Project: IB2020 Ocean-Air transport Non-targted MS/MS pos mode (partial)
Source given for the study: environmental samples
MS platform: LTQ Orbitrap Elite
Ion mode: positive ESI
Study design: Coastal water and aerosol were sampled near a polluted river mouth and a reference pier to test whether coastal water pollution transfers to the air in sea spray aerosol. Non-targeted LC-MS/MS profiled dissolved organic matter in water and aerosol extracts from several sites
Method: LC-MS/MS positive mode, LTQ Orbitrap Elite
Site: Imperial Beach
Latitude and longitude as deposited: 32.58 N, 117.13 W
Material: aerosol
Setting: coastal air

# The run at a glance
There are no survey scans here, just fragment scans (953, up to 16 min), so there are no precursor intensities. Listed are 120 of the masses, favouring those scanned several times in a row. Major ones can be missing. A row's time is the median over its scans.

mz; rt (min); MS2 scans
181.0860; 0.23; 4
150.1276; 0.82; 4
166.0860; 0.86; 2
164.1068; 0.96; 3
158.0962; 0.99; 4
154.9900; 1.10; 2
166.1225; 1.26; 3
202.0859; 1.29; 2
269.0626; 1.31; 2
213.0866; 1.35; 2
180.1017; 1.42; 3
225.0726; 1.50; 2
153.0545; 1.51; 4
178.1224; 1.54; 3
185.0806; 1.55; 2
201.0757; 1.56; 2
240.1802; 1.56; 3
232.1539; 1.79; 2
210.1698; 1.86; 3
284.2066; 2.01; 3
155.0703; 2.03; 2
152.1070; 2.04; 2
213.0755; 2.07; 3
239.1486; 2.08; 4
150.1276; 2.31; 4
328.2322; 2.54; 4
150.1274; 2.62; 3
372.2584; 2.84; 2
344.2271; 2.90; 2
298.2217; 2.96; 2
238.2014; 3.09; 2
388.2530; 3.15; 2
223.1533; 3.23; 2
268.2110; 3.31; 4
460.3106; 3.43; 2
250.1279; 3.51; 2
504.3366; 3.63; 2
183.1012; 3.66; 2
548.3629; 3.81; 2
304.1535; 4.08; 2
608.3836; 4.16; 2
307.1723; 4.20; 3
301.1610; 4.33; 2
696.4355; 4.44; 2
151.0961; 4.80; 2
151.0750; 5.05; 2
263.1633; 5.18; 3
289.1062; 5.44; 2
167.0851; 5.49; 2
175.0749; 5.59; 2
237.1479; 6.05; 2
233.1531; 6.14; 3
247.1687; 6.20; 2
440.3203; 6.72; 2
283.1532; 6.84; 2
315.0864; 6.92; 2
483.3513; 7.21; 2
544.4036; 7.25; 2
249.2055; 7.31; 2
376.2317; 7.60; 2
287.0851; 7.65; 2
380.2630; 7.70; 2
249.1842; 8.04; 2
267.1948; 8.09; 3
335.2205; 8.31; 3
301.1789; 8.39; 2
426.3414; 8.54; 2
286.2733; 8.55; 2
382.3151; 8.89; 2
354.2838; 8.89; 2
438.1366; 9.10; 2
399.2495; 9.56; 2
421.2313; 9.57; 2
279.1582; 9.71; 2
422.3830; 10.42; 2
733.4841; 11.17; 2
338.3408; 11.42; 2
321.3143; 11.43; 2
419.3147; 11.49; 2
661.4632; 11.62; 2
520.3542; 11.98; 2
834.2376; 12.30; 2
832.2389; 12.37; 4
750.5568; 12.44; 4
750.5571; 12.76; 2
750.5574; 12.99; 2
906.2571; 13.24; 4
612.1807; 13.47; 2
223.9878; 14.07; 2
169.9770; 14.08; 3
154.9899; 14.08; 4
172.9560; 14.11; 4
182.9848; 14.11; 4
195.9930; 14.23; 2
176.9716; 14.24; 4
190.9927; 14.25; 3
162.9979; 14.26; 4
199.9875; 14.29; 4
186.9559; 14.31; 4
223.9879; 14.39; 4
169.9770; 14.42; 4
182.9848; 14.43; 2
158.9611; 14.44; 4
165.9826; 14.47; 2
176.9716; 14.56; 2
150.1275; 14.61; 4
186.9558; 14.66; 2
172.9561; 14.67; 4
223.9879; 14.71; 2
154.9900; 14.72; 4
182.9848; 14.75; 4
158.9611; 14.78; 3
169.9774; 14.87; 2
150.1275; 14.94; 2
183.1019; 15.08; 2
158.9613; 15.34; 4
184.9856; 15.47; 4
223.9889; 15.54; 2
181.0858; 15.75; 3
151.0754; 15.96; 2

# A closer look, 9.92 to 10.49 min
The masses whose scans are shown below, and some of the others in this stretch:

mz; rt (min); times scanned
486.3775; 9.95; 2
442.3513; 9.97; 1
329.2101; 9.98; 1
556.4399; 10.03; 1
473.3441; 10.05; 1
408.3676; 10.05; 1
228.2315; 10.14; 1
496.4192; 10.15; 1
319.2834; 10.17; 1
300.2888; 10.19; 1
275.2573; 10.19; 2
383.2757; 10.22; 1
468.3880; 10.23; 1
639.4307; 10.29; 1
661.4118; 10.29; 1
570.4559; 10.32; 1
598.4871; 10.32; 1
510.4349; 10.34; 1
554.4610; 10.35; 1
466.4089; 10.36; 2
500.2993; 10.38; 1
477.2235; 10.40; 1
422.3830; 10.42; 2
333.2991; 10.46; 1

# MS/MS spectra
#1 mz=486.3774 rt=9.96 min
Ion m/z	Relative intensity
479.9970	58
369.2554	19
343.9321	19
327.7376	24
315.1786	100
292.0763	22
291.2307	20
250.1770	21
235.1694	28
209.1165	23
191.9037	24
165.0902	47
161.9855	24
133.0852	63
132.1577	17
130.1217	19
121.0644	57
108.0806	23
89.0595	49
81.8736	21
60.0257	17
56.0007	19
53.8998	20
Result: Composition C27H52NO6+; not identified further. This scan alone may not settle the call. Confidence 0.95.
Assigned peaks: m/z 315.1786 C16H27O6+ (C11H25N lost); m/z 235.1694 C15H23O2+; m/z 209.1165 C12H17O3+; m/z 165.0902 C10H13O2+; m/z 121.0644 C8H9O+

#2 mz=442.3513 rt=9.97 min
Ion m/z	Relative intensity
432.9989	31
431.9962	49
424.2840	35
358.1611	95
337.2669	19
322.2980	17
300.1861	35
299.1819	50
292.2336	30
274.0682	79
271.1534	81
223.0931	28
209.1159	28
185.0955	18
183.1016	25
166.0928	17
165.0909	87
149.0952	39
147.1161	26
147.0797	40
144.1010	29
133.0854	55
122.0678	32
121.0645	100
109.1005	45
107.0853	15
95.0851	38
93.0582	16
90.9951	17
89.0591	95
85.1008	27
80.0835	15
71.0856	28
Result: Best ion formula, uncertain: C25H48NO5+. This ion alone may not settle the call. Confidence 0.64.
Assigned peaks: m/z 271.1534 C14H23O5+ (C11H25N lost); m/z 209.1159 C12H17O3+; m/z 185.0955 C13H13O+; m/z 183.1016 C10H15O3+; m/z 165.0909 C10H13O2+; m/z 149.0952 C10H13O+; m/z 147.1161 C11H15+; m/z 147.0797 C10H11O+; m/z 121.0645 C8H9O+; m/z 109.1005 C8H13+; m/z 107.0853 C8H11+; m/z 95.0851 C7H11+; m/z 85.1008 C6H13+; m/z 71.0856 C5H11+

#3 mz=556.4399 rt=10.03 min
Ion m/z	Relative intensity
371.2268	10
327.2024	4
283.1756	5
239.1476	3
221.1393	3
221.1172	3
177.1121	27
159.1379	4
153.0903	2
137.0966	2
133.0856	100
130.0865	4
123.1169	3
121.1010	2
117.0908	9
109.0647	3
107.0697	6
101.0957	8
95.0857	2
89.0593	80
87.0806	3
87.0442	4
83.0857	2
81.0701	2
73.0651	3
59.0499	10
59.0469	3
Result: [M+NH4]+ of C28H58O9; a weak lead is Octaethylene glycol monododecyl ether, CCCCCCCCCCCCOCCOCCOCCOCCOCCOCCOCCOCCO or something close to it. Confidence 0.62. Class: Organooxygen compounds.
Assigned peaks: m/z 371.2268 C16H35O9+ (C12H27N lost); m/z 177.1121 C8H17O4+; m/z 133.0856 C6H13O3+; m/z 117.0908 C6H13O2+; m/z 107.0697 C4H11O3+; m/z 101.0957 C6H13O+; m/z 89.0593 C4H9O2+; m/z 87.0442 C4H7O2+; m/z 59.0499 C3H7O+

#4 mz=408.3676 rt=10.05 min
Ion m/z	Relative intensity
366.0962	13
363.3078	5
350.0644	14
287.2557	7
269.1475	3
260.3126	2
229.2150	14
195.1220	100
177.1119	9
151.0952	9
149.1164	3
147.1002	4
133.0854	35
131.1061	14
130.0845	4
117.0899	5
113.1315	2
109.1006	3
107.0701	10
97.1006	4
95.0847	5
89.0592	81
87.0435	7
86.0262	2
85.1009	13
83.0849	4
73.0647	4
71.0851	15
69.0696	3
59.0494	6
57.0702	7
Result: C22H50NO5+; most likely C22H46O5 as [M+NH4]+. No structure assigned. Confidence 0.83.
Assigned peaks: m/z 195.1220 C8H19O5+; m/z 151.0952 C6H15O4+; m/z 147.1002 C7H15O3+; m/z 131.1061 C7H15O2+; m/z 117.0899 C6H13O2+; m/z 107.0701 C4H11O3+; m/z 95.0847 C7H11+; m/z 87.0435 C4H7O2+; m/z 85.1009 C6H13+; m/z 83.0849 C6H11+; m/z 71.0851 C5H11+; m/z 59.0494 C3H7O+; m/z 57.0702 C4H9+
Structure candidates for C22H46O5 [M+NH4]+, most likely first: 2-[2-[2-(2-tetradecoxyethoxy)ethoxy]ethoxy]ethanol, CCCCCCCCCCCCCCOCCOCCOCCOCCO (23%); CCCCCCCCCCCCC(C)OCCOCCOCCOCCO (in silico) (3%); other (74%)

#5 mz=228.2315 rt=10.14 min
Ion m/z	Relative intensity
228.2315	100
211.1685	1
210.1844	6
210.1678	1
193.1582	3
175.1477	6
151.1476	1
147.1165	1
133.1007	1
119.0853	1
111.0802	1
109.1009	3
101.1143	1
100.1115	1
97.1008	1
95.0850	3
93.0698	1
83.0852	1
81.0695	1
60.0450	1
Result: Best ion formula, uncertain: C14H30NO+.

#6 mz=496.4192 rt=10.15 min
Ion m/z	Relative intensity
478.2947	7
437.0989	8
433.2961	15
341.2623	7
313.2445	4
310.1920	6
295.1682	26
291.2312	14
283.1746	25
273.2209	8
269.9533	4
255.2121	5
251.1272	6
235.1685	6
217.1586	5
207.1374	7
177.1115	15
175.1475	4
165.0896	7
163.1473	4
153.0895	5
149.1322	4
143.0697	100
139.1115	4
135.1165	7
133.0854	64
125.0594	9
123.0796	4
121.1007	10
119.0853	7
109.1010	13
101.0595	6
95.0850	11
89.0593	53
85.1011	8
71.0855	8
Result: Best ion formula, uncertain: C26H58NO7+. Confidence 0.58.
Assigned peaks: m/z 283.1746 C12H27O7+; m/z 235.1685 C15H23O2+; m/z 217.1586 C15H21O+; m/z 207.1374 C13H19O2+; m/z 175.1475 C13H19+; m/z 165.0896 C10H13O2+; m/z 163.1473 C12H19+; m/z 153.0895 C9H13O2+; m/z 149.1322 C11H17+; m/z 143.0697 C7H11O3+; m/z 139.1115 C9H15O+; m/z 135.1165 C10H15+; m/z 125.0594 C7H9O2+; m/z 123.0796 C8H11O+; m/z 121.1007 C9H13+; m/z 119.0853 C9H11+; m/z 109.1010 C8H13+; m/z 101.0595 C5H9O2+; m/z 95.0850 C7H11+; m/z 85.1011 C6H13+; m/z 71.0855 C5H11+
Structure candidates for C26H54O7 [M+NH4]+, most likely first: 3,6,9,12,15,18-Hexaoxadotriacontan-1-ol, CCCCCCCCCCCCCCOCCOCCOCCOCCOCCOCCO (32%); other (68%)

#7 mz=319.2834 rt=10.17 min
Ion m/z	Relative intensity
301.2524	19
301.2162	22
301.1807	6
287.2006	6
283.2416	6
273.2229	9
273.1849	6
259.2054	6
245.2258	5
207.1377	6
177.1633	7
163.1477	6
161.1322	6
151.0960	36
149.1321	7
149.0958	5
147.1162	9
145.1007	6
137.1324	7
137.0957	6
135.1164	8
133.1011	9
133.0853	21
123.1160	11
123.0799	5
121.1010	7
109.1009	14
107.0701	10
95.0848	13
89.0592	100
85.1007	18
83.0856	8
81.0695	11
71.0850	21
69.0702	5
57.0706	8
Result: [M+H]+ of C18H38O4; a weak lead is Triethylene Glycol Monododecyl Ether, CCCCCCCCCCCCOCCOCCOCCO or something close to it. Confidence 0.56. Class: Organooxygen compounds.
Assigned peaks: m/z 163.1477 C12H19+; m/z 161.1322 C12H17+; m/z 151.0960 C6H15O4+ (C12H24 lost); m/z 149.1321 C11H17+; m/z 147.1162 C11H15+; m/z 137.1324 C10H17+; m/z 137.0957 C9H13O+; m/z 135.1164 C10H15+; m/z 133.1011 C10H13+; m/z 123.1160 C9H15+; m/z 123.0799 C8H11O+; m/z 121.1010 C9H13+; m/z 109.1009 C8H13+; m/z 107.0701 C4H11O3+; m/z 95.0848 C7H11+; m/z 85.1007 C6H13+; m/z 83.0856 C6H11+; m/z 81.0695 C6H9+; m/z 71.0850 C5H11+; m/z 69.0702 C5H9+; m/z 57.0706 C4H9+

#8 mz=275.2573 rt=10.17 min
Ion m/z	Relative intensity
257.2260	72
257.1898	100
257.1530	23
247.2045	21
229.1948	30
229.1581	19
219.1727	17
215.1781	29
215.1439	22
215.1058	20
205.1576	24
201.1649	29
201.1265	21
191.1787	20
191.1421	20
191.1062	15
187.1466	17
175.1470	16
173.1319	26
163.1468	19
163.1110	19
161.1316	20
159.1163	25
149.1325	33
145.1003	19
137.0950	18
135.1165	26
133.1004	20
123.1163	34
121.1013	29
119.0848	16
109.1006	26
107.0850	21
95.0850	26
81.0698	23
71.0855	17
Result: Composition C16H35O3+; not identified further. This scan alone may not settle the call.

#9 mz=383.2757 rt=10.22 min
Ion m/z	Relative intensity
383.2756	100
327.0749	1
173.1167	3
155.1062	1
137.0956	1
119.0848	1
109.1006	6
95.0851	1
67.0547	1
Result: Best ion formula, uncertain: C20H40NaO5+. Confidence 0.51.
Assigned peaks: m/z 383.2756 C20H40NaO5+ (precursor); m/z 173.1167 C9H17O3+; m/z 155.1062 C9H15O2+; m/z 137.0956 C9H13O+; m/z 119.0848 C9H11+; m/z 109.1006 C8H13+; m/z 95.0851 C7H11+; m/z 67.0547 C5H7+

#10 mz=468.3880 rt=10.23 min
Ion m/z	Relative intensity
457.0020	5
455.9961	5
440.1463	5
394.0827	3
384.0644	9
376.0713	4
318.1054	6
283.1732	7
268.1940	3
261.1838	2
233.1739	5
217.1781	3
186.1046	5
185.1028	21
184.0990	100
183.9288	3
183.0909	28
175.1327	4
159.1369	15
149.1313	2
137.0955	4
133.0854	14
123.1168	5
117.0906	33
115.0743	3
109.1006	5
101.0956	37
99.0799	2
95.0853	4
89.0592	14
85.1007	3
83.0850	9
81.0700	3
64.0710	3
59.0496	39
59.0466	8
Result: C24H54NO7+; most likely C24H50O7 as [M+NH4]+. No structure assigned. This scan alone may not settle the call. Confidence 0.91.
Assigned peaks: m/z 283.1732 C12H27O7+ (C12H27N lost); m/z 233.1739 C12H25O4+; m/z 175.1327 C9H19O3+; m/z 159.1369 C9H19O2+; m/z 123.1168 C9H15+; m/z 117.0906 C6H13O2+; m/z 109.1006 C8H13+; m/z 101.0956 C6H13O+; m/z 95.0853 C7H11+; m/z 83.0850 C6H11+; m/z 59.0496 C3H7O+
Structure candidates for C24H50O7 [M+NH4]+, most likely first: Hexaethylene glycol monododecyl ether, CCCCCCCCCCCCOCCOCCOCCOCCOCCOCCO (47%); other (53%)

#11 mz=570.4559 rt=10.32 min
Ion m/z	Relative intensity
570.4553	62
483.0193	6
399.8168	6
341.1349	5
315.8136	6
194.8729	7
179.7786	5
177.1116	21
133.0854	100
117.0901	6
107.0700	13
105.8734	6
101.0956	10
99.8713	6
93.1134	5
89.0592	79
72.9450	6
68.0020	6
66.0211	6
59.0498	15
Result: [M+NH4]+ of C29H60O9; a weak lead is CCCCCCCCCCCCCOCCOCCOCCOCCOCCOCCOCCOCCO or something close to it. Confidence 0.52. Class: Organooxygen compounds. This scan alone may not settle the call.
Assigned peaks: m/z 570.4553 C29H64NO9+ (precursor); m/z 177.1116 C8H17O4+; m/z 133.0854 C6H13O3+; m/z 117.0901 C6H13O2+; m/z 107.0700 C4H11O3+; m/z 101.0956 C6H13O+; m/z 89.0592 C4H9O2+; m/z 59.0498 C3H7O+
Structure candidates for C29H60O9 [M+NH4]+, most likely first: CCCCCCCCCCCCCOCCOCCOCCOCCOCCOCCOCCOCCO (37%); CC(C)CCCCCCCCCCOCCOCCOCCOCCOCCOCCOCCOCCO (9%); other (54%)

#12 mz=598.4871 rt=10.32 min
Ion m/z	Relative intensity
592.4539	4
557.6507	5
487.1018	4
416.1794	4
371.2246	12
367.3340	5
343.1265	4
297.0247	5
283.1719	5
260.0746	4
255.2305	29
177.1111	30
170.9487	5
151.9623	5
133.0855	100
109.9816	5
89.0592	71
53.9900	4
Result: [M+NH4]+ of C31H64O9; a weak lead is CCCCCCCCCCCCCCCOCCOCCOCCOCCOCCOCCOCCOCCO or something close to it. Confidence 0.51. Class: Organooxygen compounds.
Assigned peaks: m/z 255.2305 C16H31O2+
Structure candidates for C31H64O9 [M+NH4]+, most likely first: CCCCCCCCCCCCCCCOCCOCCOCCOCCOCCOCCOCCOCCO (28%); CC(C)CCCC(C)CCCC(C)CCOCCOCCOCCOCCOCCOCCOCCOCCO (5%); CCCCCCCCCCCCCOCC(C)OCC(C)OCCOCCOCCOCCOCCOCCO (3%); other (64%)

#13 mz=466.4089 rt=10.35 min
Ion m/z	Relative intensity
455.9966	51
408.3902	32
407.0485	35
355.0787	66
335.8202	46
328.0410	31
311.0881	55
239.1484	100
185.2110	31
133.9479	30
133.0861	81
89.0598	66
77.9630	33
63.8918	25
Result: Composition C25H56NO6+; not identified further. This scan alone may not settle the call.

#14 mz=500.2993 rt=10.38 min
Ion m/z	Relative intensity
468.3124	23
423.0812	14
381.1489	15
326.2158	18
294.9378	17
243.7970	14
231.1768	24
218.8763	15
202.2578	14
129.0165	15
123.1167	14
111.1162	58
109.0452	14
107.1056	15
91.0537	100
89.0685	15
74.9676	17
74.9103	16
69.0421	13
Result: Composition C29H42NO6+; not identified further. This scan alone may not settle the call.

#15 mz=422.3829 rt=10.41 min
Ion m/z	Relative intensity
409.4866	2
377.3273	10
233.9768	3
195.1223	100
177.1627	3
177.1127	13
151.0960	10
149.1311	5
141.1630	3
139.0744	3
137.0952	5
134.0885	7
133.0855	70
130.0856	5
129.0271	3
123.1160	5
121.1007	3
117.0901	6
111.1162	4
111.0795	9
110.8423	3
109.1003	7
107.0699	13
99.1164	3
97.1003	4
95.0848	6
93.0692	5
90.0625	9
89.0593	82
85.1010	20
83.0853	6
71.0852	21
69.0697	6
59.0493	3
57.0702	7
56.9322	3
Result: C23H52NO5+; most likely C23H48O5 as [M+NH4]+. No structure assigned. This scan alone may not settle the call. Confidence 0.86.
Assigned peaks: m/z 195.1223 C8H19O5+; m/z 151.0960 C6H15O4+; m/z 149.1311 C11H17+; m/z 137.0952 C9H13O+; m/z 123.1160 C9H15+; m/z 117.0901 C6H13O2+; m/z 111.1162 C8H15+; m/z 111.0795 C7H11O+; m/z 109.1003 C8H13+; m/z 107.0699 C4H11O3+; m/z 97.1003 C7H13+; m/z 95.0848 C7H11+; m/z 93.0692 C7H9+; m/z 85.1010 C6H13+; m/z 83.0853 C6H11+; m/z 71.0852 C5H11+; m/z 69.0697 C5H9+; m/z 57.0702 C4H9+
Structure candidates for C23H48O5 [M+NH4]+, most likely first: 2-[2-[2-(2-pentadecoxyethoxy)ethoxy]ethoxy]ethanol, CCCCCCCCCCCCCCCOCCOCCOCCOCCO (39%); other (61%)

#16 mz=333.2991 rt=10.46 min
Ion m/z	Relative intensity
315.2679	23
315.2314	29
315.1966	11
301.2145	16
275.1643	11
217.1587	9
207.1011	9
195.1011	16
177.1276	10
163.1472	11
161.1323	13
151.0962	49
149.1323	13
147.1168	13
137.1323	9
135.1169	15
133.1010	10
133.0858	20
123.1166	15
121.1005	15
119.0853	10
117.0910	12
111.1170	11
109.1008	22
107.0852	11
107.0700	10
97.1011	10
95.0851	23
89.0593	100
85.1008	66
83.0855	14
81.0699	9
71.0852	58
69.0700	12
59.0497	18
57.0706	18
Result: C19H41O4+; most likely C19H40O4 as [M+H]+. No structure assigned. Confidence 0.80.
Assigned peaks: m/z 163.1472 C12H19+; m/z 161.1323 C12H17+; m/z 151.0962 C6H15O4+ (C13H26 lost); m/z 149.1323 C11H17+; m/z 147.1168 C11H15+; m/z 137.1323 C10H17+; m/z 135.1169 C10H15+; m/z 133.1010 C10H13+; m/z 123.1166 C9H15+; m/z 121.1005 C9H13+; m/z 119.0853 C9H11+; m/z 117.0910 C6H13O2+; m/z 111.1170 C8H15+; m/z 109.1008 C8H13+; m/z 107.0852 C8H11+; m/z 107.0700 C4H11O3+; m/z 97.1011 C7H13+; m/z 95.0851 C7H11+; m/z 85.1008 C6H13+; m/z 83.0855 C6H11+; m/z 81.0699 C6H9+; m/z 71.0852 C5H11+; m/z 69.0700 C5H9+; m/z 59.0497 C3H7O+; m/z 57.0706 C4H9+
Structure candidates for C19H40O4 [M+H]+, most likely first: 2-[2-(2-tridecoxyethoxy)ethoxy]ethanol, CCCCCCCCCCCCCOCCOCCOCCO (39%); 2-[2-(2-tridecan-5-yloxyethoxy)ethoxy]ethanol, CCCCCCCCC(CCCC)OCCOCCOCCO (3%); 2-[2-(2-tridecan-6-yloxyethoxy)ethoxy]ethanol, CCCCCCCC(CCCCC)OCCOCCOCCO (3%); other (55%)

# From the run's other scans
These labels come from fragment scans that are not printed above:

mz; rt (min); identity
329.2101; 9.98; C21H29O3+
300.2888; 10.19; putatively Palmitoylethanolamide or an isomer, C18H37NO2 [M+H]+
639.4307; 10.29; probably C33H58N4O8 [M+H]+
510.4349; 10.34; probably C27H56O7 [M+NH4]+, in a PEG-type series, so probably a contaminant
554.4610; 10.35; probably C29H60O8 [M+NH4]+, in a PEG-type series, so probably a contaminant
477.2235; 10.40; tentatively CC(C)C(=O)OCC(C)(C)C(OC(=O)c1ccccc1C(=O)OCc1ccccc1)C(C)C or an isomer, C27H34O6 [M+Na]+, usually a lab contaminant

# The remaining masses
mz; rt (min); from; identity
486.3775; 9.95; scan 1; probably C27H52NO6+
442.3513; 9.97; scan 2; tentatively C25H48NO5+
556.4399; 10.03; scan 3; tentatively Octaethylene glycol monododecyl ether or an isomer, C28H58O9 [M+NH4]+, usually a lab contaminant
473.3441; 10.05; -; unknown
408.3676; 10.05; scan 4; probably C22H46O5 [M+NH4]+
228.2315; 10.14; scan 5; tentatively C14H30NO+
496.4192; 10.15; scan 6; tentatively C26H58NO7+
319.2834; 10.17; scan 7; tentatively Triethylene Glycol Monododecyl Ether or an isomer, C18H38O4 [M+H]+, usually a lab contaminant
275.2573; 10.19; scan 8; probably C16H35O3+
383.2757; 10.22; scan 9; tentatively C20H40NaO5+
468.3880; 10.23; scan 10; probably C24H50O7 [M+NH4]+
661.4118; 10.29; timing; probably [M+Na]+ of the molecule that gives 639.4307 (C33H58N4O8)
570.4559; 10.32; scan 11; tentatively CCCCCCCCCCCCCOCCOCCOCCOCCOCCOCCOCCOCCO or an isomer, C29H60O9 [M+NH4]+, usually a lab contaminant
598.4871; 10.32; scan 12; tentatively CCCCCCCCCCCCCCCOCCOCCOCCOCCOCCOCCOCCOCCO or an isomer, C31H64O9 [M+NH4]+, usually a lab contaminant
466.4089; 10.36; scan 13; probably C25H56NO6+, in a PEG-type series, so probably a contaminant
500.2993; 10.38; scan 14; probably C29H42NO6+
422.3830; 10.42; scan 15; probably C23H48O5 [M+NH4]+, in a PEG-type series, so probably a contaminant
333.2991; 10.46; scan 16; probably C19H40O4 [M+H]+

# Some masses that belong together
- At 10.29 min, 2 masses probably come from one molecule, C33H58N4O8: 639.4307 [M+H]+ and 661.4118 [M+Na]+.